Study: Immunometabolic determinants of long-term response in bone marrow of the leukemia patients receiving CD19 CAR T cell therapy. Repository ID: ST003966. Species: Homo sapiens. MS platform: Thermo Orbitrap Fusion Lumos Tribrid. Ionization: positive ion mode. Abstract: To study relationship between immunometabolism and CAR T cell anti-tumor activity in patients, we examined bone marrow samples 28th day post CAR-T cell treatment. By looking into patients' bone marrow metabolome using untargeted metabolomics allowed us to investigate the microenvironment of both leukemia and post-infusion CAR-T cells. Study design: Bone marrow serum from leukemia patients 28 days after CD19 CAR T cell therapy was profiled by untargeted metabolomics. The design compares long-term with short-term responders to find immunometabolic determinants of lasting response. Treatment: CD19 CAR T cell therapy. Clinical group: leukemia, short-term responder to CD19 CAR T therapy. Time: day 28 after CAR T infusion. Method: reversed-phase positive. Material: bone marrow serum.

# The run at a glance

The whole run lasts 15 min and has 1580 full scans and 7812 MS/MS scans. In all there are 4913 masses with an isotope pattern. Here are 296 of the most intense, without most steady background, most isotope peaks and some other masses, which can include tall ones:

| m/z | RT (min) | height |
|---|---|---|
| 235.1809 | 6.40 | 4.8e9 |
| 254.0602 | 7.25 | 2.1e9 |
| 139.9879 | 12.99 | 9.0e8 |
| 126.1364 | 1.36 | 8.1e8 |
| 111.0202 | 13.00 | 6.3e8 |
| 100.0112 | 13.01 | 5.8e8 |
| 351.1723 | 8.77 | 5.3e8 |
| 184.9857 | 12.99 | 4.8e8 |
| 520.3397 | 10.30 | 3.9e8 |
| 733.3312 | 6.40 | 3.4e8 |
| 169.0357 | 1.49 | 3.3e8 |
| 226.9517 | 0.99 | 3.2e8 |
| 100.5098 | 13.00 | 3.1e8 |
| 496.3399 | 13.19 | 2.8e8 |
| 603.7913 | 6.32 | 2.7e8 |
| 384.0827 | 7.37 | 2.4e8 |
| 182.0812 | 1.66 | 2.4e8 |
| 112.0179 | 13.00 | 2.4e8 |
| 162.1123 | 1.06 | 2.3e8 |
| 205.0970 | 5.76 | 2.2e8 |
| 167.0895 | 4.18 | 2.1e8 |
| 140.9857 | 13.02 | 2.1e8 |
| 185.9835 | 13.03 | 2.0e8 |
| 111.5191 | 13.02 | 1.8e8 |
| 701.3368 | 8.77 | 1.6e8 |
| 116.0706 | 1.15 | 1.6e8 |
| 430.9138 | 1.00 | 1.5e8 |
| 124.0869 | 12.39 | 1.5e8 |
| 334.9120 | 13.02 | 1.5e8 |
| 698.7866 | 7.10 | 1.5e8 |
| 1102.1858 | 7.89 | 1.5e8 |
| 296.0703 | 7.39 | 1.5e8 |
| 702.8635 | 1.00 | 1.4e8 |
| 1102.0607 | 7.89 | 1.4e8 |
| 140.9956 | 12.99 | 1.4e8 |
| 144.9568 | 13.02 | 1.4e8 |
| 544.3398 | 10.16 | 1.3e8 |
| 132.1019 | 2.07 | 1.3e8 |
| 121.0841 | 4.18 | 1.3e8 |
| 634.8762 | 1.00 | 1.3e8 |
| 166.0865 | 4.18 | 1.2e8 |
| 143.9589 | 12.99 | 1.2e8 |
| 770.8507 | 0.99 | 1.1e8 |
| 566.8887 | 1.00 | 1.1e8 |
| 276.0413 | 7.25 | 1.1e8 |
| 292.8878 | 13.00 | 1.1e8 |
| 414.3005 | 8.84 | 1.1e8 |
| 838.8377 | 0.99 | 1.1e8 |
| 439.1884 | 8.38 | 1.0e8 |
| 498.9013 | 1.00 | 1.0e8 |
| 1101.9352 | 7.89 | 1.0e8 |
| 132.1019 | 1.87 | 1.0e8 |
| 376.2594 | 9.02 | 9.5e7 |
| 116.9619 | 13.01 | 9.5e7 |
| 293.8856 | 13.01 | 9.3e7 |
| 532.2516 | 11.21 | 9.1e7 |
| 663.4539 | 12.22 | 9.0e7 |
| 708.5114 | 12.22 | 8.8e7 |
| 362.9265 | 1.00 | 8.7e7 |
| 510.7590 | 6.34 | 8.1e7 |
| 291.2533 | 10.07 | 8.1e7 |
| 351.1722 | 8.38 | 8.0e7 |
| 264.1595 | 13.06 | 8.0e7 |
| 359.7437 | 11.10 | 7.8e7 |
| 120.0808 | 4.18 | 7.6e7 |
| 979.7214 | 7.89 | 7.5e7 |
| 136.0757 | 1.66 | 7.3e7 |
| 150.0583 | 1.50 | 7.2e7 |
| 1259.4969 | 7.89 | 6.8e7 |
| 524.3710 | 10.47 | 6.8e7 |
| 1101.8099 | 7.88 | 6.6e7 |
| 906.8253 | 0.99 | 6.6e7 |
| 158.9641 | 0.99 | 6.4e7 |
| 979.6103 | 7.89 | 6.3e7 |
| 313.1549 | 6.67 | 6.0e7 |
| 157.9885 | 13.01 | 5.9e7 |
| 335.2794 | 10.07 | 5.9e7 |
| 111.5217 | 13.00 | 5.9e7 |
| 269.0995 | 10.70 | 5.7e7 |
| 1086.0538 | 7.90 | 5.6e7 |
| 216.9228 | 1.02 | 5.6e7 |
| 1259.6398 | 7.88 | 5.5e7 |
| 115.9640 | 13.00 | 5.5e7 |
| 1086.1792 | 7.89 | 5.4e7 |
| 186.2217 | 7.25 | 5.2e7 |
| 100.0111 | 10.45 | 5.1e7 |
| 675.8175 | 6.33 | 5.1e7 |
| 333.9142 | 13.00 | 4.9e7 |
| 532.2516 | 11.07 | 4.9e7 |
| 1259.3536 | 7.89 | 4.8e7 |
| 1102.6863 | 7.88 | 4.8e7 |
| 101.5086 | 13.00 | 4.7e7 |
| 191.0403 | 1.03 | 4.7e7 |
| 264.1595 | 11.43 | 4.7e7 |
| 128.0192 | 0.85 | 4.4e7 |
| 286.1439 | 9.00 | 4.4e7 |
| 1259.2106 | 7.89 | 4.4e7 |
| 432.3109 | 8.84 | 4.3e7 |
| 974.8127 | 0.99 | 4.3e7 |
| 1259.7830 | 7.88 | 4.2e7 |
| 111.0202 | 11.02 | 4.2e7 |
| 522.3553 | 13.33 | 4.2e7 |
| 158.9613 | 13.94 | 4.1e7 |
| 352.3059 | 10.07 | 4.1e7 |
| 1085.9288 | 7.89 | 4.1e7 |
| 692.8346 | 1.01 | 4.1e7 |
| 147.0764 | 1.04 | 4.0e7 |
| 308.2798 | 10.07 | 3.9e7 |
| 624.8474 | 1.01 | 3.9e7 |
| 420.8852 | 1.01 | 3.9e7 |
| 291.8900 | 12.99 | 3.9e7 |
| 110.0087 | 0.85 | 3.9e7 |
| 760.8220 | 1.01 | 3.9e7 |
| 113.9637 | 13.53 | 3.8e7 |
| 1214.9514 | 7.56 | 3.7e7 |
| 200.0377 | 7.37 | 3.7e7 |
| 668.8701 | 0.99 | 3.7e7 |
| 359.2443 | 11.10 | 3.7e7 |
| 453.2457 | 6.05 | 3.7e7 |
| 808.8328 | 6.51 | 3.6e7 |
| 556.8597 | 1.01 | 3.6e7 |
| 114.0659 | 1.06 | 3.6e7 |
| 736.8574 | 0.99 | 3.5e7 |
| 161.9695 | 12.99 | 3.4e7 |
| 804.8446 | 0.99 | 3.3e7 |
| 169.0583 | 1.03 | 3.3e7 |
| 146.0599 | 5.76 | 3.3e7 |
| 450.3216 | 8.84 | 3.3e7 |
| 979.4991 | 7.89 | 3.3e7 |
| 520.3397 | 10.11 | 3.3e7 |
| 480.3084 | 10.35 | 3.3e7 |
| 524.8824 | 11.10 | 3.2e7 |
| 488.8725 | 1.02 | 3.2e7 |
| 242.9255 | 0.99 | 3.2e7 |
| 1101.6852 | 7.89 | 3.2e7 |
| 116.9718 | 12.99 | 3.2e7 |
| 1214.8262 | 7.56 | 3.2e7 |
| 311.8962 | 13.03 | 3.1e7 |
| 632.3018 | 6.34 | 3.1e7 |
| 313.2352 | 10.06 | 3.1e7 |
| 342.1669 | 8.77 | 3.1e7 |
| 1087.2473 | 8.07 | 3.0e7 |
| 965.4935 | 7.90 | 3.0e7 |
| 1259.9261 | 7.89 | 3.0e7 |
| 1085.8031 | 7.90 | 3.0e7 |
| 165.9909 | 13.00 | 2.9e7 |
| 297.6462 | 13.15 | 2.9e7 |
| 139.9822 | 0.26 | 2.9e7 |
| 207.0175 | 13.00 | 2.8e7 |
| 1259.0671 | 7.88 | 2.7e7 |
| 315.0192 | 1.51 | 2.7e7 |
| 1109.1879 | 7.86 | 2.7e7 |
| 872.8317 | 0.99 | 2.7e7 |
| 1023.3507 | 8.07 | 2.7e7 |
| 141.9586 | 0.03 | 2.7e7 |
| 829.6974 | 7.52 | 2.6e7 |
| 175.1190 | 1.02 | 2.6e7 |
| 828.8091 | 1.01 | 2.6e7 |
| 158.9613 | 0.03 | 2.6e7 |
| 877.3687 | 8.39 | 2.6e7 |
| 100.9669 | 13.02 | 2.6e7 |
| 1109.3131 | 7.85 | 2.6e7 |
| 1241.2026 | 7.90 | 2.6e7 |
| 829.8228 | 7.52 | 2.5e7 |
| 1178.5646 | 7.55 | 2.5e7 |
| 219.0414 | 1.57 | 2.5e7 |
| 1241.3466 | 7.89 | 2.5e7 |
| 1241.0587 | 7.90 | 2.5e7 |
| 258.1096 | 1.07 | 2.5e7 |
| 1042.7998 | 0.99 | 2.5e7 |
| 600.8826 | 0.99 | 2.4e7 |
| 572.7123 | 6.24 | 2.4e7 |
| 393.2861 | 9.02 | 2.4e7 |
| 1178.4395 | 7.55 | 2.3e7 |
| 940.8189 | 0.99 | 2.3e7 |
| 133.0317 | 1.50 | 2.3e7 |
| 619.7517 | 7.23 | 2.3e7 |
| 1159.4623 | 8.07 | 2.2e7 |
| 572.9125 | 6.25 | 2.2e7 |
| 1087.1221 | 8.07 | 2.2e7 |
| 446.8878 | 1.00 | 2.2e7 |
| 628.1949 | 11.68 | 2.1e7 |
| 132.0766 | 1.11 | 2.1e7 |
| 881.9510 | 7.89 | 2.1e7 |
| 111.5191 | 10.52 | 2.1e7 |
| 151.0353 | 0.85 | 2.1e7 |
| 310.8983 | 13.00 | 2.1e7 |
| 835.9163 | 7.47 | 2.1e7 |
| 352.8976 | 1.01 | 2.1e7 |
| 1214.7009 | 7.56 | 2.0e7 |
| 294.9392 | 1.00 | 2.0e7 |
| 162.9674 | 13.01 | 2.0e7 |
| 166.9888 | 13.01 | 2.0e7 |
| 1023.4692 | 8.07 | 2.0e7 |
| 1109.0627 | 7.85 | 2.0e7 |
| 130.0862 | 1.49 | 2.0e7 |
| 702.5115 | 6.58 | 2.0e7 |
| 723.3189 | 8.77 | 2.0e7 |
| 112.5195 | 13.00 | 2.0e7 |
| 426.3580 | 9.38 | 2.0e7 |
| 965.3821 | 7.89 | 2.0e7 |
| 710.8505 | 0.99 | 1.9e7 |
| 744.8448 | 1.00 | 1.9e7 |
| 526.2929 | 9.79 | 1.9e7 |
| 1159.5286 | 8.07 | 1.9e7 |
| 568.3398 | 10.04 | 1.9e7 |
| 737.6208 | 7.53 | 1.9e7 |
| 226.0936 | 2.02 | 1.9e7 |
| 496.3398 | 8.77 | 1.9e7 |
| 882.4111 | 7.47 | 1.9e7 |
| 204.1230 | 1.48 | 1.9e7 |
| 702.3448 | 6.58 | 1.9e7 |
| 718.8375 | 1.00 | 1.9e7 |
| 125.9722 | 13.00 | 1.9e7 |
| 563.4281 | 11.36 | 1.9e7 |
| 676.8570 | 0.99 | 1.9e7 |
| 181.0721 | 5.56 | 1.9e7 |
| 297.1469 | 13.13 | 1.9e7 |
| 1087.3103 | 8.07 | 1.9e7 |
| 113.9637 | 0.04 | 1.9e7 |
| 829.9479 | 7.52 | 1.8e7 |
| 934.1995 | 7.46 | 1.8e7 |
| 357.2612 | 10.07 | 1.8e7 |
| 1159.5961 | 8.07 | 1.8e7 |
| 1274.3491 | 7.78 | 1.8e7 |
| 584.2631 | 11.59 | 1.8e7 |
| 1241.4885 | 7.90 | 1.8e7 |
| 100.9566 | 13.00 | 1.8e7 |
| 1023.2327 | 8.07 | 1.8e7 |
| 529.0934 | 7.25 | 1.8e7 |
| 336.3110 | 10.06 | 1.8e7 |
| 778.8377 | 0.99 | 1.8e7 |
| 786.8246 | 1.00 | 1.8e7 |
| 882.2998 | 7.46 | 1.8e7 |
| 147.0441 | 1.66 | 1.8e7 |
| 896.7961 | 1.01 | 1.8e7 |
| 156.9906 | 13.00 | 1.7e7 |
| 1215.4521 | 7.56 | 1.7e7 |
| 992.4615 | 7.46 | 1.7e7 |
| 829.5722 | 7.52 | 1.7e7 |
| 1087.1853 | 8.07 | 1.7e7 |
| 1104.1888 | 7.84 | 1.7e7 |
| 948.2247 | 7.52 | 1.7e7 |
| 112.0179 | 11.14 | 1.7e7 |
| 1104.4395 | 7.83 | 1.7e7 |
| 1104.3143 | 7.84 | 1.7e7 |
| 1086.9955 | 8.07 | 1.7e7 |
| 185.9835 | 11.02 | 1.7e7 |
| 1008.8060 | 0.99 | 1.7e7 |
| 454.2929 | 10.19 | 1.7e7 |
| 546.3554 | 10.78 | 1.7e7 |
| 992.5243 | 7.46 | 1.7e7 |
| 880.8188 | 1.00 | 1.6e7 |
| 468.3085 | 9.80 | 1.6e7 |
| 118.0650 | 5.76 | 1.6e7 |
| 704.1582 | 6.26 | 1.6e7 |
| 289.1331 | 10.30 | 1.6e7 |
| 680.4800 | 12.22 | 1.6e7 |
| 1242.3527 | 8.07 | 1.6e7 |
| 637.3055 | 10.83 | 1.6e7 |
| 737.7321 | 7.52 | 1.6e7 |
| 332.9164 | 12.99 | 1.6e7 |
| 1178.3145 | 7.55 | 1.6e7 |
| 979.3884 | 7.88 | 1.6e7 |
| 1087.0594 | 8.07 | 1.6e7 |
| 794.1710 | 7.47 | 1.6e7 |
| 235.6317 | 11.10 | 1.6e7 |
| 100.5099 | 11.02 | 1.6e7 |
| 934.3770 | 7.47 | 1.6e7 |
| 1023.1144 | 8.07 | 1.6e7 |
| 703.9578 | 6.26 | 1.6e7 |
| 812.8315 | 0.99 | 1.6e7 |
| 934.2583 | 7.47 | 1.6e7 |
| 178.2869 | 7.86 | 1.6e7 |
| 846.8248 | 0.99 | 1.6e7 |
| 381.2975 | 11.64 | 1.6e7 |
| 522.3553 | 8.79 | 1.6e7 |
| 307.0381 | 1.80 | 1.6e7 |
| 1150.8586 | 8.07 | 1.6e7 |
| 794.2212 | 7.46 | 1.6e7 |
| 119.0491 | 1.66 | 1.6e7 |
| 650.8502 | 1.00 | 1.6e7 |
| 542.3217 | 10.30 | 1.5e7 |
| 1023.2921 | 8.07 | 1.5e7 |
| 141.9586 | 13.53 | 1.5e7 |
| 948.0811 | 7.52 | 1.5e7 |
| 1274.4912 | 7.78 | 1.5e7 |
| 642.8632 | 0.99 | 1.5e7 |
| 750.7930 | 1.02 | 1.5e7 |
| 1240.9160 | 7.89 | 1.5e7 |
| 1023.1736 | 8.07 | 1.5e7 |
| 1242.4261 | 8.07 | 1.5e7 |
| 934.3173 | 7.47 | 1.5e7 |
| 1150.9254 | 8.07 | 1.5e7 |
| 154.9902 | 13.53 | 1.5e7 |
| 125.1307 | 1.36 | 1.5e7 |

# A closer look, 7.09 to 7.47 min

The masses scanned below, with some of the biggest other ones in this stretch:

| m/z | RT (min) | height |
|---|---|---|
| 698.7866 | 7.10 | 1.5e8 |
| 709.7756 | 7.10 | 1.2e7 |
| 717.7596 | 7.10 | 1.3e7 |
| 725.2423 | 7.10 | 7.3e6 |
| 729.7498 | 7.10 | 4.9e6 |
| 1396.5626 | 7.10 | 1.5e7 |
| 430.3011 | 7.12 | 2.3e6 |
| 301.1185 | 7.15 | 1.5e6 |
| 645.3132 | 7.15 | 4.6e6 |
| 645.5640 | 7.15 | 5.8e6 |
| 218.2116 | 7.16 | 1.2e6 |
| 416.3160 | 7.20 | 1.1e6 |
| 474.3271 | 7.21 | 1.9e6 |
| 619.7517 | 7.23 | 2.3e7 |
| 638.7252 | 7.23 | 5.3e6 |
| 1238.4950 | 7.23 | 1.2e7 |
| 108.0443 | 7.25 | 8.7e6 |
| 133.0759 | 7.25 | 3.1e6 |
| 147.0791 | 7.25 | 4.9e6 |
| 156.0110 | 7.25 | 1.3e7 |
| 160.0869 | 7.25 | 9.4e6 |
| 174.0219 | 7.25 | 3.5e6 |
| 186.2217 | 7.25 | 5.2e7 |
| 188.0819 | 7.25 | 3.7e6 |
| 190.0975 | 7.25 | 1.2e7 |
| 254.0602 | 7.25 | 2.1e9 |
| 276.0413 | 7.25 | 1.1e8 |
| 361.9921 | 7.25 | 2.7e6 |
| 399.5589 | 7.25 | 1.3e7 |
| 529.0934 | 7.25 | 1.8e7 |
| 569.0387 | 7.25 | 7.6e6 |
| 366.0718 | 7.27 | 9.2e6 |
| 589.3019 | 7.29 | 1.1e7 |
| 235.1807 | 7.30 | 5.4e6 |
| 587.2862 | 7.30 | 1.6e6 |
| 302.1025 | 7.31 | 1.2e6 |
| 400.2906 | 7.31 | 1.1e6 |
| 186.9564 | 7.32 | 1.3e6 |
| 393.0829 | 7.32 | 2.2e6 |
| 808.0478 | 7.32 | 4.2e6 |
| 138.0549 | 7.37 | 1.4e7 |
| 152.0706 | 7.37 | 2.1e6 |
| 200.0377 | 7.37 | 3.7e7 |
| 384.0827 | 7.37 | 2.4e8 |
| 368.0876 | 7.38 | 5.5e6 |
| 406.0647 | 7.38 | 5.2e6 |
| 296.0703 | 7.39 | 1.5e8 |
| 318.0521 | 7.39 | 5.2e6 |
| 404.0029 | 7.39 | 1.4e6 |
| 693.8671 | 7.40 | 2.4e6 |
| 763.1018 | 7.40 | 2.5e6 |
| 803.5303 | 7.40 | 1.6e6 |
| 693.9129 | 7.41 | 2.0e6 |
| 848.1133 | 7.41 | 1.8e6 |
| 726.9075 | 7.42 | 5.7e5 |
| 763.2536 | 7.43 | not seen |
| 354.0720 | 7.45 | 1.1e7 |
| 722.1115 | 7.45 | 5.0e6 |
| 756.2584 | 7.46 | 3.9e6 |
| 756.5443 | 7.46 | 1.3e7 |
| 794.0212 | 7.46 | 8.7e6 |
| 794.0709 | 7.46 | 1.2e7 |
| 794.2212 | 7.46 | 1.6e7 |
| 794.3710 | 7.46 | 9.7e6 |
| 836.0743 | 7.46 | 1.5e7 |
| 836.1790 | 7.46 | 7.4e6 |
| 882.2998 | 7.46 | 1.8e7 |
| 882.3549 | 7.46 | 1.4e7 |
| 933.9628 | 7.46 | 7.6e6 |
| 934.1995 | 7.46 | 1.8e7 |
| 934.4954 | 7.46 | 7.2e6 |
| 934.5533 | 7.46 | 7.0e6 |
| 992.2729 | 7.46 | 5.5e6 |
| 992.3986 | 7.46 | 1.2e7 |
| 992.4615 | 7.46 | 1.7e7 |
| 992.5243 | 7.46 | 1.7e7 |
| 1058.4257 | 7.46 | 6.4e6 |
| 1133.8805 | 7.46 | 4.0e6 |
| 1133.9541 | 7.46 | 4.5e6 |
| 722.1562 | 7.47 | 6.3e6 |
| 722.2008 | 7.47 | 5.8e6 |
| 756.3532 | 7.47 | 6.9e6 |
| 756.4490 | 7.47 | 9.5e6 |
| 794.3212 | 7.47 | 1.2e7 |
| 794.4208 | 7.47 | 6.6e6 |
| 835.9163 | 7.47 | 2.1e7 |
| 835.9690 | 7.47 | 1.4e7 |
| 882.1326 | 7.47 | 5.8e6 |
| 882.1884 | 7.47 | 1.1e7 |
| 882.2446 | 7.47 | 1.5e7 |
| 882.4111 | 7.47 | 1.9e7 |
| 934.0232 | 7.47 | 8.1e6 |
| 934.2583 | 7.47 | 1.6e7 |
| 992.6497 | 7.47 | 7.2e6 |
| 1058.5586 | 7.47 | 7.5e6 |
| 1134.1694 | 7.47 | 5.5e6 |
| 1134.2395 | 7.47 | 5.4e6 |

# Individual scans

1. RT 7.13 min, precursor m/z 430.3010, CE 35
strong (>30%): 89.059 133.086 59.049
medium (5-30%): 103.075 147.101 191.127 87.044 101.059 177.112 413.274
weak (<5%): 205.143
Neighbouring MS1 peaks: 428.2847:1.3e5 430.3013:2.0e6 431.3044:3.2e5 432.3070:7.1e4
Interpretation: Likely formula C19H40O9 ([M+NH4]+, ion C19H44NO9+). Class: Organooxygen compounds.
Annotated peaks:
  413.274 = C19H41O9+ (loss of NH3)
  205.143 = C10H21O4+
  191.127 = C9H19O4+
  177.112 = C8H17O4+
  147.101 = C7H15O3+
  133.086 = C6H13O3+
  103.075 = C5H11O2+
  101.059 = C5H9O2+
  89.059 = C4H9O2+
  87.044 = C4H7O2+
  59.049 = C3H7O+

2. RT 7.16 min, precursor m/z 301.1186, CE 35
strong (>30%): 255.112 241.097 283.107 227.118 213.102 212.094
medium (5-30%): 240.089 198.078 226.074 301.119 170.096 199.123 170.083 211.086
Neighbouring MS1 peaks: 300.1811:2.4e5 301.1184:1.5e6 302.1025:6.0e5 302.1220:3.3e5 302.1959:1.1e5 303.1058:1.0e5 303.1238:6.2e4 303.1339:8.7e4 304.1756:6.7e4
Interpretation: Likely formula C16H16N2O4 ([M+H]+, ion C16H17N2O4+).
Annotated peaks:
  301.119 = C16H17N2O4+ precursor
  283.107 = C16H15N2O3+ (loss of H2O)
  255.112 = C15H15N2O2+ (loss of CH2O2)
  241.097 = C14H13N2O2+ (loss of C2H4O2)
  240.089 = C14H12N2O2+•
  227.118 = C14H15N2O+ (loss of C2H2O3)
  226.074 = C13H10N2O2+•
  213.102 = C13H13N2O+ (loss of C3H4O3)
  212.094 = C13H12N2O+•
  211.086 = C13H11N2O+ (loss of C3H6O3)
  199.123 = C13H15N2+ (loss of C3H2O4)
  198.078 = C12H10N2O+•
  170.096 = C12H12N+ (loss of C4H5NO4)
  170.083 = C11H10N2+•

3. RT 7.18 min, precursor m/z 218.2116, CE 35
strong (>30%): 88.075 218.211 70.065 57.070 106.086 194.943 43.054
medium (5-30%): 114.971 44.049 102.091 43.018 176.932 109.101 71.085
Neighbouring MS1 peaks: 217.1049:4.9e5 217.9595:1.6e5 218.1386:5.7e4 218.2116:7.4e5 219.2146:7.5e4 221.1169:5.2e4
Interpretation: Ion formula C12H28NO2+; adduct and structure open.
Annotated peaks:
  218.211 = C12H28NO2+ precursor
  109.101 = C8H13+
  71.085 = C5H11+ (loss of C7H17NO2)
  57.070 = C4H9+ (loss of C8H19NO2)
  43.054 = C3H7+ (loss of C9H21NO2)
  43.018 = C2H3O+

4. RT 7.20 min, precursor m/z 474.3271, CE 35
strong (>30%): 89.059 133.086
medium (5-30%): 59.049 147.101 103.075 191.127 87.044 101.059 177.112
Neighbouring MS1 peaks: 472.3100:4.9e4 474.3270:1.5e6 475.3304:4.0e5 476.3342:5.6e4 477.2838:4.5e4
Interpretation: Likely formula C21H44O10 ([M+NH4]+, ion C21H48NO10+). Class: Organooxygen compounds.
Chance of each structure for C21H44O10 [M+NH4]+:
  0.12 CCOCCOCCOCCOCCOCCOCCOCCOCCOCCOC
  0.88 none of these
Annotated peaks:
  191.127 = C9H19O4+
  177.112 = C8H17O4+
  147.101 = C7H15O3+
  133.086 = C6H13O3+
  103.075 = C5H11O2+
  101.059 = C5H9O2+
  89.059 = C4H9O2+
  87.044 = C4H7O2+
  59.049 = C3H7O+

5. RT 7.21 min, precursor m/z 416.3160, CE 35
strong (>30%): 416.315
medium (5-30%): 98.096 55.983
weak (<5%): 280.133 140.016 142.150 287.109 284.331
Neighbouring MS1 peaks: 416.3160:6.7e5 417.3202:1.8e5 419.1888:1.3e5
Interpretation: Ion formula probably C26H42NO3+.

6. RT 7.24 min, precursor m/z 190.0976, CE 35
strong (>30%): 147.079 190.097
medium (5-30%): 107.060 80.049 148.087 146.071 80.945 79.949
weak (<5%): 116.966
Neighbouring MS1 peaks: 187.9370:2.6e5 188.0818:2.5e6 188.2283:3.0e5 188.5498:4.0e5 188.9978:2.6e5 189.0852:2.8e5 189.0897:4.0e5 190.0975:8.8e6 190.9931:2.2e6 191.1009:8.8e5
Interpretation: Ion formula probably C10H12N3O+.
Chance of each structure for C10H11N3O [M+H]+:
  0.21 1-(6-amino-1H-benzimidazol-2-yl)propan-2-one, CC(=O)Cc1nc2ccc(N)cc2[nH]1
  0.79 none of these
Annotated peaks:
  190.097 = C10H12N3O+ precursor
  148.087 = C8H10N3+ (loss of C2H2O)
  147.079 = C8H9N3+•
  146.071 = C8H8N3+ (loss of C2H4O)
  107.060 = C6H7N2+ (loss of C4H5NO)
  80.049 = C5H6N+ (loss of C5H6N2O)

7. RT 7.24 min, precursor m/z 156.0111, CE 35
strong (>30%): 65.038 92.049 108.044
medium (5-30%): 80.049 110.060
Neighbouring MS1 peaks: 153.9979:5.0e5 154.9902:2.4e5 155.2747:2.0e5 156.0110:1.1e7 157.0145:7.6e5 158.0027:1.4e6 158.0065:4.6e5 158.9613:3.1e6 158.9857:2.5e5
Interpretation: Ion formula C6H6NO2S+; adduct and structure open. Possibly formed in the source.
Annotated peaks:
  108.044 = C6H6NO+ (loss of OS)
  92.049 = C6H6N+ (loss of O2S)
  80.049 = C5H6N+ (loss of CO2S)
  65.038 = C5H5+ (loss of CHNO2S)

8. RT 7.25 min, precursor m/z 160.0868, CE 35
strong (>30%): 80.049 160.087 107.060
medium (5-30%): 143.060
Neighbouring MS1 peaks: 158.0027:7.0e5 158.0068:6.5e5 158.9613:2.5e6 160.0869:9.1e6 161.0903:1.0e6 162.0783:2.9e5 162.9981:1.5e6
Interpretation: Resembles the [M+H]+ spectrum of 6-Aminoindazole (Nc1ccc2c[nH]nc2c1, m/z 134.0713); the precursor differs by +C2H2. Likely C9H9N3, observed as [M+H]+. Likely change: C2H2 more (two carbons and a double bond). Treat the relationship as a lead only.
Annotated peaks:
  160.087 = C9H10N3+ precursor
  143.060 = C9H7N2+ (loss of NH3)
  107.060 = C6H7N2+ (loss of C3H3N)
  80.049 = C5H6N+ (loss of C4H4N2)

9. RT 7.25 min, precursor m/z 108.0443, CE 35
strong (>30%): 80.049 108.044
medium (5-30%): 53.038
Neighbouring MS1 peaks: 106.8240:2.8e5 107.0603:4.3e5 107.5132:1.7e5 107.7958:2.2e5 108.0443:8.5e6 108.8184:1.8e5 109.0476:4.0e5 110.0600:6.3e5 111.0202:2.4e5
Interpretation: Elutes with scan 7, which has this ion among its fragments, so it may be a piece broken off in the ion source. From this scan alone: Ion formula C6H6NO+; adduct and structure open. Possibly formed in the source.
Annotated peaks:
  108.044 = C6H6NO+ precursor
  80.049 = C5H6N+ (loss of CO)
  53.038 = C4H5+ (loss of C2HNO)

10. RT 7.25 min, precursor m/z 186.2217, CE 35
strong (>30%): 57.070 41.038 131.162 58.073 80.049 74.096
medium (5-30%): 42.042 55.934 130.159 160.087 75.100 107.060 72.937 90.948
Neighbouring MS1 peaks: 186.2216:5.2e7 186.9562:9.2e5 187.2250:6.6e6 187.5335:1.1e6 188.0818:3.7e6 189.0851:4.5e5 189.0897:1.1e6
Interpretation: Ion formula C12H28N+; adduct and structure open. Class: Organonitrogen compounds.
Annotated peaks:
  130.159 = C8H20N+ (loss of C4H8)
  74.096 = C4H12N+ (loss of C8H16)
  57.070 = C4H9+ (loss of C8H19N)
  41.038 = C3H5+

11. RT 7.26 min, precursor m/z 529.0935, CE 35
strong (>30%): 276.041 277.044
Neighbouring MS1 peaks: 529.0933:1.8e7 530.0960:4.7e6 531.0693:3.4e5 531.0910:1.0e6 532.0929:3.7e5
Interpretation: Likely formula C10H11N3O3S ([2M+Na]+, ion C20H22N6NaO6S2+). Class: Benzene and substituted derivatives. Another ion of the same compound would help confirm this.

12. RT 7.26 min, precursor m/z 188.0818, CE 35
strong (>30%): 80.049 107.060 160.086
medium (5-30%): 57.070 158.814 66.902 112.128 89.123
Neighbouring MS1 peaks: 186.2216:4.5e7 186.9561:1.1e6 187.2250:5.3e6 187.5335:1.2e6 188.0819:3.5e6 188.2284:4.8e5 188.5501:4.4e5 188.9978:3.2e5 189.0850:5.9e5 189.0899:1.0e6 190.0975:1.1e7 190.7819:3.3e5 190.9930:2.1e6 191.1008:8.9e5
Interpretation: Ion formula C10H10N3O+; adduct and structure open.
Annotated peaks:
  160.086 = C9H10N3+ (loss of CO)
  107.060 = C6H7N2+ (loss of C4H3NO)
  80.049 = C5H6N+ (loss of C5H4N2O)

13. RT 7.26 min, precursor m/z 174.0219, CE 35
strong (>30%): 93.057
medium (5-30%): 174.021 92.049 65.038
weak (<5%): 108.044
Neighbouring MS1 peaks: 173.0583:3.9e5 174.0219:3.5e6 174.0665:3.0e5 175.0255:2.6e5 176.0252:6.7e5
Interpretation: Likely formula C6H7NO3S ([M+H]+, ion C6H8NO3S+).
Chance of each structure for C6H7NO3S [M+H]+:
  0.29 Metanilic acid, Nc1cccc(S(=O)(=O)O)c1
  0.10 Sulfanilic acid, Nc1ccc(S(=O)(=O)O)cc1
  0.61 none of these
Annotated peaks:
  174.021 = C6H8NO3S+ precursor
  108.044 = C6H6NO+ (loss of H2O2S)
  93.057 = C6H7N+•
  92.049 = C6H6N+ (loss of H2O3S)
  65.038 = C5H5+ (loss of CH3NO3S)

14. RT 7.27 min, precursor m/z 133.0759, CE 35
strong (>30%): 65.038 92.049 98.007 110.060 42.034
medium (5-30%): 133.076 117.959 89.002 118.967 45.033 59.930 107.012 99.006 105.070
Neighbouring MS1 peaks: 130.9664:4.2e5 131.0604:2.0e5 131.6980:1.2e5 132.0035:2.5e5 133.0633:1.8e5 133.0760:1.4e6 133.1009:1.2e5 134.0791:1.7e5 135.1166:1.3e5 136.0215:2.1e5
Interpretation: Ion formula C8H9N2+; adduct and structure open.
Annotated peaks:
  133.076 = C8H9N2+ precursor
  92.049 = C6H6N+ (loss of C2H3N)
  65.038 = C5H5+ (loss of C3H4N2)
  42.034 = C2H4N+ (loss of C6H5N)

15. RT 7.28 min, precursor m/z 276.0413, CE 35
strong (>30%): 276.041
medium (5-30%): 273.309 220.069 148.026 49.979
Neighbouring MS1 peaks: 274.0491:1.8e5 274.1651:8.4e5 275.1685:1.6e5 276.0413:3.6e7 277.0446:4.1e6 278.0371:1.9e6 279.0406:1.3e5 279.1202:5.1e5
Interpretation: Comes out with scan 11, and together they fit one molecule, C10H11N3O3S, as [2M+Na]+ there and [M+Na]+ here. So this ion is probably C10H11N3NaO3S+.

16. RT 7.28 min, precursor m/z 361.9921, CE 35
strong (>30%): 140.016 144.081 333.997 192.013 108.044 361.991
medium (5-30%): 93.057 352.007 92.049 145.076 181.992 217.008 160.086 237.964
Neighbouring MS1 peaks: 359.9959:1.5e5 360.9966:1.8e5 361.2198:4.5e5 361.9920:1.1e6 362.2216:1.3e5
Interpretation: Precursor loses CO to 333.997. By mass alone: 160.086 C9H10N3+, 145.076 C9H9N2+, 144.081 C10H10N+, 108.044 C6H6NO+, 92.049 C6H6N+.

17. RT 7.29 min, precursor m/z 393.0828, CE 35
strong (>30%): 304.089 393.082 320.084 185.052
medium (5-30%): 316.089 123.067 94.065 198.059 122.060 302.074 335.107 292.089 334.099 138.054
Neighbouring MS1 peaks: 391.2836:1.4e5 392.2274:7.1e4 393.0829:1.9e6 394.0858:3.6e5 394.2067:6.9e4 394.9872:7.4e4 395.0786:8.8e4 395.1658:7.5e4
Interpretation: By mass alone: 138.054 C7H8NO2+, 122.060 C7H8NO+, 94.065 C6H8N+.

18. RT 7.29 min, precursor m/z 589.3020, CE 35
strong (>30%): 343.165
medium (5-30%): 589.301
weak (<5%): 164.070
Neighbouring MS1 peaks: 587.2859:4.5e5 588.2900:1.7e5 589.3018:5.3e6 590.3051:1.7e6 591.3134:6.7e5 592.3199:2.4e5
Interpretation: [M+H]+ of C33H40N4O6; best candidate, uncertain: C=CC1=C(C)C(CC2=NC(=Cc3[nH]c(CC4NC(=O)C(C)=C4CC)c(C)c3CCC(=O)O)C(CCC(=O)O)=C2C)NC1=O. Class: Tetrapyrroles and derivatives.
Chance of each structure for C33H40N4O6 [M+H]+:
  0.62 C=CC1=C(C)C(CC2=NC(=Cc3[nH]c(CC4NC(=O)C(C)=C4CC)c(C)c3CCC(=O)O)C(CCC(=O)O)=C2C)NC1=O
  0.38 none of these
Annotated peaks:
  589.301 = C33H41N4O6+ precursor
  343.165 = C19H23N2O4+
  164.070 = C9H10NO2+

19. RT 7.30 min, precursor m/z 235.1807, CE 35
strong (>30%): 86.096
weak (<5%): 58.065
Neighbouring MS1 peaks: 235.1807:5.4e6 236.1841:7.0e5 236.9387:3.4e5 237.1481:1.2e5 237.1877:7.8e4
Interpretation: Likely formula C14H22N2O ([M+H]+, ion C14H23N2O+).
Annotated peaks:
  86.096 = C5H12N+ (loss of C9H11NO)
  58.065 = C3H8N+ (loss of C11H15NO)

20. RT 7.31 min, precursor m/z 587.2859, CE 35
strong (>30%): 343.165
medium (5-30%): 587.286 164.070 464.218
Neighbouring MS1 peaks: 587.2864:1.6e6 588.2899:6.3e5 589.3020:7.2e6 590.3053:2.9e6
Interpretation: Likely formula C33H38N4O6 ([M+H]+, ion C33H39N4O6+).
Chance of each structure for C33H38N4O6 [M+H]+:
  0.13 C=CC1=C(C)C(Cc2[nH]c(C=C3N=C(CC4NC(=O)C(C)=C4C=C)C(C)=C3CCC(=O)O)c(CCC(=O)O)c2C)NC1=O (in silico)
  0.87 none of these
Annotated peaks:
  587.286 = C33H39N4O6+ precursor
  464.218 = C26H30N3O5+ (loss of C7H9NO)
  343.165 = C19H23N2O4+
  164.070 = C9H10NO2+

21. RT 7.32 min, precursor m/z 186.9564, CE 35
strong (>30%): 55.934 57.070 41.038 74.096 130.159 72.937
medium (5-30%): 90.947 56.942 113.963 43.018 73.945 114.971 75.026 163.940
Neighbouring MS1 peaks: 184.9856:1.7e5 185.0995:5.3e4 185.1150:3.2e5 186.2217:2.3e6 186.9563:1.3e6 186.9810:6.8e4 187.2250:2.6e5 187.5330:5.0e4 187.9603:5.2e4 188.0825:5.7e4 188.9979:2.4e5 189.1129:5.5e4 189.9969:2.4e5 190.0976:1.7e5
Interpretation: Reads as iron adduct ion (FeC4H5NO4+). The spectrum may be mixed.

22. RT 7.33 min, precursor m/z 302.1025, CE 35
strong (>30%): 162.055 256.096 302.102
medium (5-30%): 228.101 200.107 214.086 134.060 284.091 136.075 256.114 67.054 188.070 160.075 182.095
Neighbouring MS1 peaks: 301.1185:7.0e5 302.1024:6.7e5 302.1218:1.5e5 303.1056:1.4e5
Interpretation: Likely formula C16H15NO5 ([M+H]+, ion C16H16NO5+).
Annotated peaks:
  302.102 = C16H16NO5+ precursor
  284.091 = C16H14NO4+ (loss of H2O)
  256.096 = C15H14NO3+ (loss of CH2O2)
  228.101 = C14H14NO2+ (loss of C2H2O3)
  214.086 = C13H12NO2+ (loss of C3H4O3)
  200.107 = C13H14NO+ (loss of C3H2O4)
  188.070 = C11H10NO2+ (loss of C5H6O3)
  182.095 = C13H12N+ (loss of C3H4O5)
  162.055 = C9H8NO2+ (loss of C7H8O3)
  160.075 = C10H10NO+ (loss of C6H6O4)
  136.075 = C8H10NO+ (loss of C8H6O4)
  134.060 = C8H8NO+ (loss of C8H8O4)
  67.054 = C5H7+

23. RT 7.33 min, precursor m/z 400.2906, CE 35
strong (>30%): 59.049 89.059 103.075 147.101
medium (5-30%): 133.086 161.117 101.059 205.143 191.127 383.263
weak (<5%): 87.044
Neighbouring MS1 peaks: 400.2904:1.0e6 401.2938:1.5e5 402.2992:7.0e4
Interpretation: Likely formula C18H38O8 ([M+NH4]+, ion C18H42NO8+).
Annotated peaks:
  383.263 = C18H39O8+ (loss of NH3)
  205.143 = C10H21O4+
  191.127 = C9H19O4+
  161.117 = C8H17O3+
  147.101 = C7H15O3+
  133.086 = C6H13O3+
  103.075 = C5H11O2+
  101.059 = C5H9O2+
  89.059 = C4H9O2+
  87.044 = C4H7O2+
  59.049 = C3H7O+

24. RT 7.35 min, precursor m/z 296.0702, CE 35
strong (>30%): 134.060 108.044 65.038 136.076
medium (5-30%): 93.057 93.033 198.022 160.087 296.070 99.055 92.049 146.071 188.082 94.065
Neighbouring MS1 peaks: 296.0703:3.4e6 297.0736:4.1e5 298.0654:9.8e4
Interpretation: Level 2: Acetyl-sulfamethoxazole | C12H13N3O4S | [M+H]+ | CC(=O)Nc1ccc(S(=O)(=O)Nc2cc(C)on2)cc1. (Benzenoids > Benzene and substituted derivatives).
Annotated peaks:
  296.070 = C12H14N3O4S+ precursor
  198.022 = C8H8NO3S+ (*S(=O)(=O)c1ccc(NC(C)=O)cc1)
  188.082 = C10H10N3O+ (loss of C2H4O3S)
  160.087 = C9H10N3+ (loss of C3H4O4S)
  146.071 = C8H8N3+ (loss of C4H6O4S)
  136.076 = C8H10NO+ (*c1ccc(NC(C)=O)cc1)
  134.060 = C8H8NO+ (*c1ccc(NC(C)=O)cc1)
  108.044 = C6H6NO+ (loss of C6H8N2O3S)
  99.055 = C4H7N2O+ (*Nc1cc(C)on1)
  94.065 = C6H8N+
  93.057 = C6H7N+•
  93.033 = C6H5O+
  92.049 = C6H6N+
  65.038 = C5H5+

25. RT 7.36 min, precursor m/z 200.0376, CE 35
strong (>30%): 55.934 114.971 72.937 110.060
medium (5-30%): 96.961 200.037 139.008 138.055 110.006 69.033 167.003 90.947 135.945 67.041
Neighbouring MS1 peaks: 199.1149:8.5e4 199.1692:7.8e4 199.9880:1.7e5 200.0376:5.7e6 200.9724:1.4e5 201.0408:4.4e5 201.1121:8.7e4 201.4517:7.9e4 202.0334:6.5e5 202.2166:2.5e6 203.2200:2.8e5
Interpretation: Ion formula probably C8H10NO3S+. The call may need more than this one scan.

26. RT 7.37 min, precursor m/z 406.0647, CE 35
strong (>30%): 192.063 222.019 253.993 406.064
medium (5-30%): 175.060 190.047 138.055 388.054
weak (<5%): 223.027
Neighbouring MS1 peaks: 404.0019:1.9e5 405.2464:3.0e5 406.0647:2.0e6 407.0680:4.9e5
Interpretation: [M+Na]+ of Pantoprazole (C16H15F2N3O4S); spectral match. FC(F)Oc1ccc2nc(S(=O)Cc3nccc(OC)c3OC)[nH]c2c1. Class: Organoheterocyclic compounds / Benzimidazoles.
Annotated peaks:
  406.064 = C16H15F2N3NaO4S+ precursor
  388.054 = C16H13F2N3NaO3S+ (loss of H2O)
  253.993 = C8H5F2N2NaO2S+•
  138.055 = C7H8NO2+ (*c1nccc(OC)c1OC)

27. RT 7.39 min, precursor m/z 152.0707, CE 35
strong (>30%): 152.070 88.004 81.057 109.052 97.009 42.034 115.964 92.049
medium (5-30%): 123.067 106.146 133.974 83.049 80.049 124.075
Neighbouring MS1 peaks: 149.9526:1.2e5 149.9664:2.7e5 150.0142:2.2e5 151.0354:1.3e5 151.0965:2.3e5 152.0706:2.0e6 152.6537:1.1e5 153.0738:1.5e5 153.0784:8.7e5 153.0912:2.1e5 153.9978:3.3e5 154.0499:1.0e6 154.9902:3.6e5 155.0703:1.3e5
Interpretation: Ion formula probably C8H10NO2+.
Annotated peaks:
  152.070 = C8H10NO2+ precursor
  124.075 = C7H10NO+ (loss of CO)
  123.067 = C7H9NO+•
  109.052 = C6H7NO+•
  92.049 = C6H6N+ (loss of C2H4O2)
  83.049 = C5H7O+ (loss of C3H3NO)
  80.049 = C5H6N+ (loss of C3H4O2)
  42.034 = C2H4N+ (loss of C6H6O2)

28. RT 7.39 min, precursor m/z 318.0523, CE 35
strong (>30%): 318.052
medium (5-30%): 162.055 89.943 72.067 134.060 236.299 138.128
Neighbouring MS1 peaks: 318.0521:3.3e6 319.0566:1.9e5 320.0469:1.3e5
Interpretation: Elutes with scan 24, and together they fit one molecule, C12H13N3O4S, as [M+H]+ there and [M+Na]+ here. So this ion is probably C12H13N3NaO4S+.

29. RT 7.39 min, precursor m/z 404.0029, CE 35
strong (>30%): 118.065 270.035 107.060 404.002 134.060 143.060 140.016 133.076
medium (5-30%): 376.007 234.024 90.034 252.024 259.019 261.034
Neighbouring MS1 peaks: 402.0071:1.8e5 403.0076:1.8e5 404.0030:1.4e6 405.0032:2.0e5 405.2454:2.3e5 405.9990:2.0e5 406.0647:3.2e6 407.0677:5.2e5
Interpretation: Ranked ion formulas (unconfirmed): C12H10N3O11S+ 0.54. If right, neutral C12H9N3O11S, [M+H]+. Under C12H10N3O11S+: fragment formulas: 376.007 C11H10N3O10S+, 270.035 C9H8N3O7+, 259.019 C8H7N2O8+, 252.024 C9H6N3O6+, 143.060 C9H7N2+, 140.016 C6H6NOS+, 134.060 C8H8NO+, 118.065 C8H8N+, 107.060 C6H7N2+, 90.034 C6H4N+. Precursor loses CO to 376.007.

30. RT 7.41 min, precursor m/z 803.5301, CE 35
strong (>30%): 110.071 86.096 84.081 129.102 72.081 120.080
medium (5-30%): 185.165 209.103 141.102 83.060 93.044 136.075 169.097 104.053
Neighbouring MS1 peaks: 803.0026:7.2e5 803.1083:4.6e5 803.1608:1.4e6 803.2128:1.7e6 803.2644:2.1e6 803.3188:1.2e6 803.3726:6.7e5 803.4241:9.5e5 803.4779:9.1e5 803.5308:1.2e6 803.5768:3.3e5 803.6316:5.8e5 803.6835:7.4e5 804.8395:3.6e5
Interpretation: By mass alone: 169.097 C8H13N2O2+, 141.102 C7H13N2O+, 136.075 C8H10NO+, 129.102 C6H13N2O+, 120.080 C8H10N+, 110.071 C5H8N3+, 93.044 C5H5N2+, 86.096 C5H12N+, 84.081 C5H10N+, 83.060 C4H7N2+, 72.081 C4H10N+. Possible markers: 120.080 (phenylalanine immonium), 110.071 (histidine immonium), 86.096 (leucine or isoleucine immonium). The spectrum may be mixed.

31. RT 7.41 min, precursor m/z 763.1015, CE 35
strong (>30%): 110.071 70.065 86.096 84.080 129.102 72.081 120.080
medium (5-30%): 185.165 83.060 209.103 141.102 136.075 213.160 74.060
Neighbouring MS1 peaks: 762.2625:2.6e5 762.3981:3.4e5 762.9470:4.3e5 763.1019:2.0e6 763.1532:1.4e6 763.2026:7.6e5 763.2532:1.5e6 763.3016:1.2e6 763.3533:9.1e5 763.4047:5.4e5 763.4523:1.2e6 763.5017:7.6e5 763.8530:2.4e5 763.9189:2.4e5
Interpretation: By mass alone: 141.102 C7H13N2O+, 136.075 C8H10NO+, 129.102 C6H13N2O+, 120.080 C8H10N+, 110.071 C5H8N3+, 86.096 C5H12N+, 84.080 C5H10N+, 83.060 C4H7N2+, 74.060 C3H8NO+, 72.081 C4H10N+, 70.065 C4H8N+. Possible markers: 120.080 (phenylalanine immonium), 110.071 (histidine immonium), 86.096 (leucine or isoleucine immonium). The spectrum may be mixed.

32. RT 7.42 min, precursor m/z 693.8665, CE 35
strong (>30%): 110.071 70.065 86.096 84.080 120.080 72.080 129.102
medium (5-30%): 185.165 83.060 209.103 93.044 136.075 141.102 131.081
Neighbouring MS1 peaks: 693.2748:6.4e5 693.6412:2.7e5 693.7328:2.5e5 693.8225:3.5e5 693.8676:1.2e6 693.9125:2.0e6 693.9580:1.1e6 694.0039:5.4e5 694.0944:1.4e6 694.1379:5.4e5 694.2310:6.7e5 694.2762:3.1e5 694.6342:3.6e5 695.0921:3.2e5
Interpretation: By mass alone: 141.102 C7H13N2O+, 136.075 C8H10NO+, 131.081 C5H11N2O2+, 129.102 C6H13N2O+, 120.080 C8H10N+, 110.071 C5H8N3+, 93.044 C5H5N2+, 86.096 C5H12N+, 84.080 C5H10N+, 83.060 C4H7N2+, 72.080 C4H10N+, 70.065 C4H8N+. Possible markers: 120.080 (phenylalanine immonium), 110.071 (histidine immonium), 86.096 (leucine or isoleucine immonium). The spectrum may be mixed.

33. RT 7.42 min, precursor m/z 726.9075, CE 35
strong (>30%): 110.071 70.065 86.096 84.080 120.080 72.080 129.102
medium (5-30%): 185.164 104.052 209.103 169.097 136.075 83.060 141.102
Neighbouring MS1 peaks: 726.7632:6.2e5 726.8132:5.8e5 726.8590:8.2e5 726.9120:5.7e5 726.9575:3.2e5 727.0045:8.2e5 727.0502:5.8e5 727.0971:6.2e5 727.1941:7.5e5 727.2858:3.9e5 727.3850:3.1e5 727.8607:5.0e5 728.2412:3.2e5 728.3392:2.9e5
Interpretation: By mass alone: 169.097 C8H13N2O2+, 141.102 C7H13N2O+, 136.075 C8H10NO+, 129.102 C6H13N2O+, 120.080 C8H10N+, 110.071 C5H8N3+, 86.096 C5H12N+, 84.080 C5H10N+, 83.060 C4H7N2+, 72.080 C4H10N+, 70.065 C4H8N+. Possible markers: 120.080 (phenylalanine immonium), 110.071 (histidine immonium), 86.096 (leucine or isoleucine immonium). The spectrum may be mixed.

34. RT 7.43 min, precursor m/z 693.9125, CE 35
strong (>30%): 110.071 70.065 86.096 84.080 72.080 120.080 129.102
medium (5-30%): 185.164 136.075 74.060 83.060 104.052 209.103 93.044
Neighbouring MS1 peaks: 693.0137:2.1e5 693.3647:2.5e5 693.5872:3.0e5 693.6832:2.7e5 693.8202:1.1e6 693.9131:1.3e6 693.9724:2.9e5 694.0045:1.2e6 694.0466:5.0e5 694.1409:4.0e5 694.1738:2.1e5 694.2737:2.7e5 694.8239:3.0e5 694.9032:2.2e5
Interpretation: By mass alone: 136.075 C8H10NO+, 129.102 C6H13N2O+, 120.080 C8H10N+, 110.071 C5H8N3+, 93.044 C5H5N2+, 86.096 C5H12N+, 84.080 C5H10N+, 83.060 C4H7N2+, 74.060 C3H8NO+, 72.080 C4H10N+, 70.065 C4H8N+. Possible markers: 120.080 (phenylalanine immonium), 110.071 (histidine immonium), 86.096 (leucine or isoleucine immonium). The spectrum may be mixed.

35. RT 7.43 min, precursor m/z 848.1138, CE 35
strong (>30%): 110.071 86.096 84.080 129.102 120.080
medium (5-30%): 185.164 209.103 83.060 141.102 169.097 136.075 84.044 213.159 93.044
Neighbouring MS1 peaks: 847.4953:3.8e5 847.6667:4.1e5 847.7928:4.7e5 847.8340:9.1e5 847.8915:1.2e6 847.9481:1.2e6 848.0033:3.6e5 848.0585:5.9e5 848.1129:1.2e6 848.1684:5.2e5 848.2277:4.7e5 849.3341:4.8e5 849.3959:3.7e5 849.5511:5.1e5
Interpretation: By mass alone: 169.097 C8H13N2O2+, 141.102 C7H13N2O+, 136.075 C8H10NO+, 129.102 C6H13N2O+, 120.080 C8H10N+, 110.071 C5H8N3+, 93.044 C5H5N2+, 86.096 C5H12N+, 84.080 C5H10N+, 84.044 C4H6NO+, 83.060 C4H7N2+. Possible markers: 120.080 (phenylalanine immonium), 110.071 (histidine immonium), 86.096 (leucine or isoleucine immonium). The spectrum may be mixed.

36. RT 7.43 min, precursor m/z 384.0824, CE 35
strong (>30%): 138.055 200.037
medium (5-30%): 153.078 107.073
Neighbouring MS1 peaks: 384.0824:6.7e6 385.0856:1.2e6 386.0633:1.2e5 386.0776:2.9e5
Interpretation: Elutes with scan 26, and the two masses fit one molecule, C16H15F2N3O4S, as [M+Na]+ there and [M+H]+ here. [M+H]+, C16H15F2N3O4S, COc1ccnc(CS(=O)c2nc3ccc(OC(F)F)cc3[nH]2)c1OC, Pantoprazole [level 2].
Annotated peaks:
  200.037 = C8H10NO3S+ (*S(=O)Cc1nccc(OC)c1OC)
  153.078 = C8H11NO2+•
  138.055 = C7H8NO2+ (*c1nccc(OC)c1OC)

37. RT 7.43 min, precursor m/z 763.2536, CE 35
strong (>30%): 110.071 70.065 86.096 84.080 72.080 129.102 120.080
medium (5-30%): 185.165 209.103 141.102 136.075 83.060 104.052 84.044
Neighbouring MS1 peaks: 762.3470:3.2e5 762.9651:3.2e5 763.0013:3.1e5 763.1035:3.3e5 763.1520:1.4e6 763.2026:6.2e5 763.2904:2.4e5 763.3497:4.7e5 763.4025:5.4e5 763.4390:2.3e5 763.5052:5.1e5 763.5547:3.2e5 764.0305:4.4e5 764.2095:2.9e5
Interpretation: By mass alone: 141.102 C7H13N2O+, 136.075 C8H10NO+, 129.102 C6H13N2O+, 120.080 C8H10N+, 110.071 C5H8N3+, 86.096 C5H12N+, 84.080 C5H10N+, 84.044 C4H6NO+, 83.060 C4H7N2+, 72.080 C4H10N+, 70.065 C4H8N+. Possible markers: 120.080 (phenylalanine immonium), 110.071 (histidine immonium), 86.096 (leucine or isoleucine immonium).

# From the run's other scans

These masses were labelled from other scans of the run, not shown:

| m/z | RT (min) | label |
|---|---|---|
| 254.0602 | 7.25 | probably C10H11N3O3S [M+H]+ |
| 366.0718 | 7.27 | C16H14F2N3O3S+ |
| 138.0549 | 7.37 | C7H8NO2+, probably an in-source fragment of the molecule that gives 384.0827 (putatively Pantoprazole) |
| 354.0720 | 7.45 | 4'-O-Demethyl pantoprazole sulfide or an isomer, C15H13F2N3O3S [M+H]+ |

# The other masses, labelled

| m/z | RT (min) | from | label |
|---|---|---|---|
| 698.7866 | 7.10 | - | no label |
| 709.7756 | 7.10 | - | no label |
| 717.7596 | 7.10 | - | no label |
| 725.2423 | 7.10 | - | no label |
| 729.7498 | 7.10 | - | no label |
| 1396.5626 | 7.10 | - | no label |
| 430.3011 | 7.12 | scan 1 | probably C19H40O9 [M+NH4]+ |
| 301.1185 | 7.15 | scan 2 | probably C16H16N2O4 [M+H]+ |
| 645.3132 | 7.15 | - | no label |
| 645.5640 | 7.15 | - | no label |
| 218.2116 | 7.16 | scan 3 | C12H28NO2+ |
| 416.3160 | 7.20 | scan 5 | tentatively C26H42NO3+ |
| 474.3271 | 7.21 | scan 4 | probably C21H44O10 [M+NH4]+ |
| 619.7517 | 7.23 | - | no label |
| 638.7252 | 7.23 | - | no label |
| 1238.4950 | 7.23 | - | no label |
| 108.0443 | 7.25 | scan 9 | C6H6NO+ |
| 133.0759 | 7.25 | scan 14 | C8H9N2+ |
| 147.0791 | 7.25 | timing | probably an in-source fragment of the molecule that gives 190.0975 (tentatively C10H12N3O+) |
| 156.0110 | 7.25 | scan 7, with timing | probably [M+H-H2O]+ of the molecule that gives 174.0219 (C6H7NO3S) |
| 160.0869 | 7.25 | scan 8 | probably C9H9N3 [M+H]+ |
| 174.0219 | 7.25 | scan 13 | probably C6H7NO3S [M+H]+ |
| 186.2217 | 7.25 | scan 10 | C12H28N+ |
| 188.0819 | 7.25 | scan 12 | C10H10N3O+ |
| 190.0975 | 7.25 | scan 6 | tentatively C10H12N3O+ |
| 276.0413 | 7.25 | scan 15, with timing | probably [M+Na]+ of the molecule that gives 254.0602 (C10H11N3O3S) |
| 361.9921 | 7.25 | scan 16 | no label |
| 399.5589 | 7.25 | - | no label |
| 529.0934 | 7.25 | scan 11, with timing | probably [2M+Na]+ of the molecule that gives 254.0602 (C10H11N3O3S) |
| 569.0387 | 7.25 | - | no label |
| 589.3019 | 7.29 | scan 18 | tentatively C=CC1=C(C)C(CC2=NC(=Cc3[nH]c(CC4NC(=O)C(C)=C4CC)c(C)c3CCC(=O)O)C(CCC(=O)O)=C2C)NC1=O, C33H40N4O6 [M+H]+ |
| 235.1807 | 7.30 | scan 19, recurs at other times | probably C14H22N2O [M+H]+ (perhaps background, or a peak's tail) |
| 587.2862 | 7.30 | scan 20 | probably C33H38N4O6 [M+H]+ |
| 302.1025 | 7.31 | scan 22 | probably C16H15NO5 [M+H]+ |
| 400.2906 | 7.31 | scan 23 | probably C18H38O8 [M+NH4]+ |
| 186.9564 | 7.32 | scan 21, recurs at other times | probably an iron adduct ion (perhaps background, or a peak's tail) |
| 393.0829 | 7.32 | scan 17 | no label |
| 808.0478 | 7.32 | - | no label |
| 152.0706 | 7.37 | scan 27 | tentatively C8H10NO2+ |
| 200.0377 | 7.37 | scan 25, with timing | C8H10NO3S+, probably an in-source fragment of the molecule that gives 384.0827 (putatively Pantoprazole) |
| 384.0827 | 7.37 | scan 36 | putatively Pantoprazole, C16H15F2N3O4S [M+H]+ |
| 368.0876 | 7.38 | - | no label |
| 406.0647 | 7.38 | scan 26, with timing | probably [M+Na]+ of the molecule that gives 384.0827 (putatively Pantoprazole) |
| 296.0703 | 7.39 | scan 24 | putatively Acetyl-sulfamethoxazole, C12H13N3O4S [M+H]+ |
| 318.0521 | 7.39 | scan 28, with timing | probably [M+Na]+ of the molecule that gives 296.0703 (putatively Acetyl-sulfamethoxazole) |
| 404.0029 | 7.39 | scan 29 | no label |
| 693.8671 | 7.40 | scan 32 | no label |
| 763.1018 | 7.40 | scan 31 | no label |
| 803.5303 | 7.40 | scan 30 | no label |
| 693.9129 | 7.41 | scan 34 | no label |
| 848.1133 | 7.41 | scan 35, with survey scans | probably an isotope peak of 847.7783 |
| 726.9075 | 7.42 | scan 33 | no label |
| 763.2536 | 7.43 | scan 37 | no label |
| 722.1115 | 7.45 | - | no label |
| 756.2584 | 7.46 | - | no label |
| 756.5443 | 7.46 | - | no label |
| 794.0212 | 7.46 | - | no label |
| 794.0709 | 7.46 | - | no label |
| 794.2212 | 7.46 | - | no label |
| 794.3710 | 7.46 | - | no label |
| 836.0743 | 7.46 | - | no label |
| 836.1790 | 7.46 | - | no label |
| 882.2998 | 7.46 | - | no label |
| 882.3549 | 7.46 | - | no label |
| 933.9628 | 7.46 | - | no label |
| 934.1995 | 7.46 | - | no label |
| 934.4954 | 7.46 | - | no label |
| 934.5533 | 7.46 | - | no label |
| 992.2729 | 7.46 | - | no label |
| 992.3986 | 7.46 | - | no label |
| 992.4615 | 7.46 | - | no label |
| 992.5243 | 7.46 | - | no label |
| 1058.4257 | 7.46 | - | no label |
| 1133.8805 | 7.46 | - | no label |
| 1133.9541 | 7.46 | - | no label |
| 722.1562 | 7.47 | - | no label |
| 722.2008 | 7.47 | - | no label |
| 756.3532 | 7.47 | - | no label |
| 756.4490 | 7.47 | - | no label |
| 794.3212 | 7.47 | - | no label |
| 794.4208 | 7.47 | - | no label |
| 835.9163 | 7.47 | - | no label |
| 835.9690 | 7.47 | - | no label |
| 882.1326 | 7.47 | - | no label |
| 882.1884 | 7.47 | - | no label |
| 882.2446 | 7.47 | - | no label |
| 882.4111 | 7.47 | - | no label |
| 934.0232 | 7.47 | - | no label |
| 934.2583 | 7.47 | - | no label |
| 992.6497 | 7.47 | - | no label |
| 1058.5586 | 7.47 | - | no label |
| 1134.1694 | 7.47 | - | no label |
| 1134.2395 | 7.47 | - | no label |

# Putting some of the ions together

- At 7.25 min, 2 masses probably come from one molecule, C6H7NO3S: 174.0219 [M+H]+ and 156.0110 [M+H-H2O]+.
- At 7.25 min, 3 masses probably come from one molecule, C10H11N3O3S: 254.0602 [M+H]+, 276.0413 [M+Na]+ and 529.0934 [2M+Na]+.
- At 7.37 min, 4 masses probably come from one molecule, putatively Pantoprazole (C16H15F2N3O4S): 384.0827 [M+H]+, 406.0647 [M+Na]+, 138.0549 fragment and 200.0377 fragment.
- At 7.39 min, 2 masses probably come from one molecule, putatively Acetyl-sulfamethoxazole (C12H13N3O4S): 296.0703 [M+H]+ and 318.0521 [M+Na]+.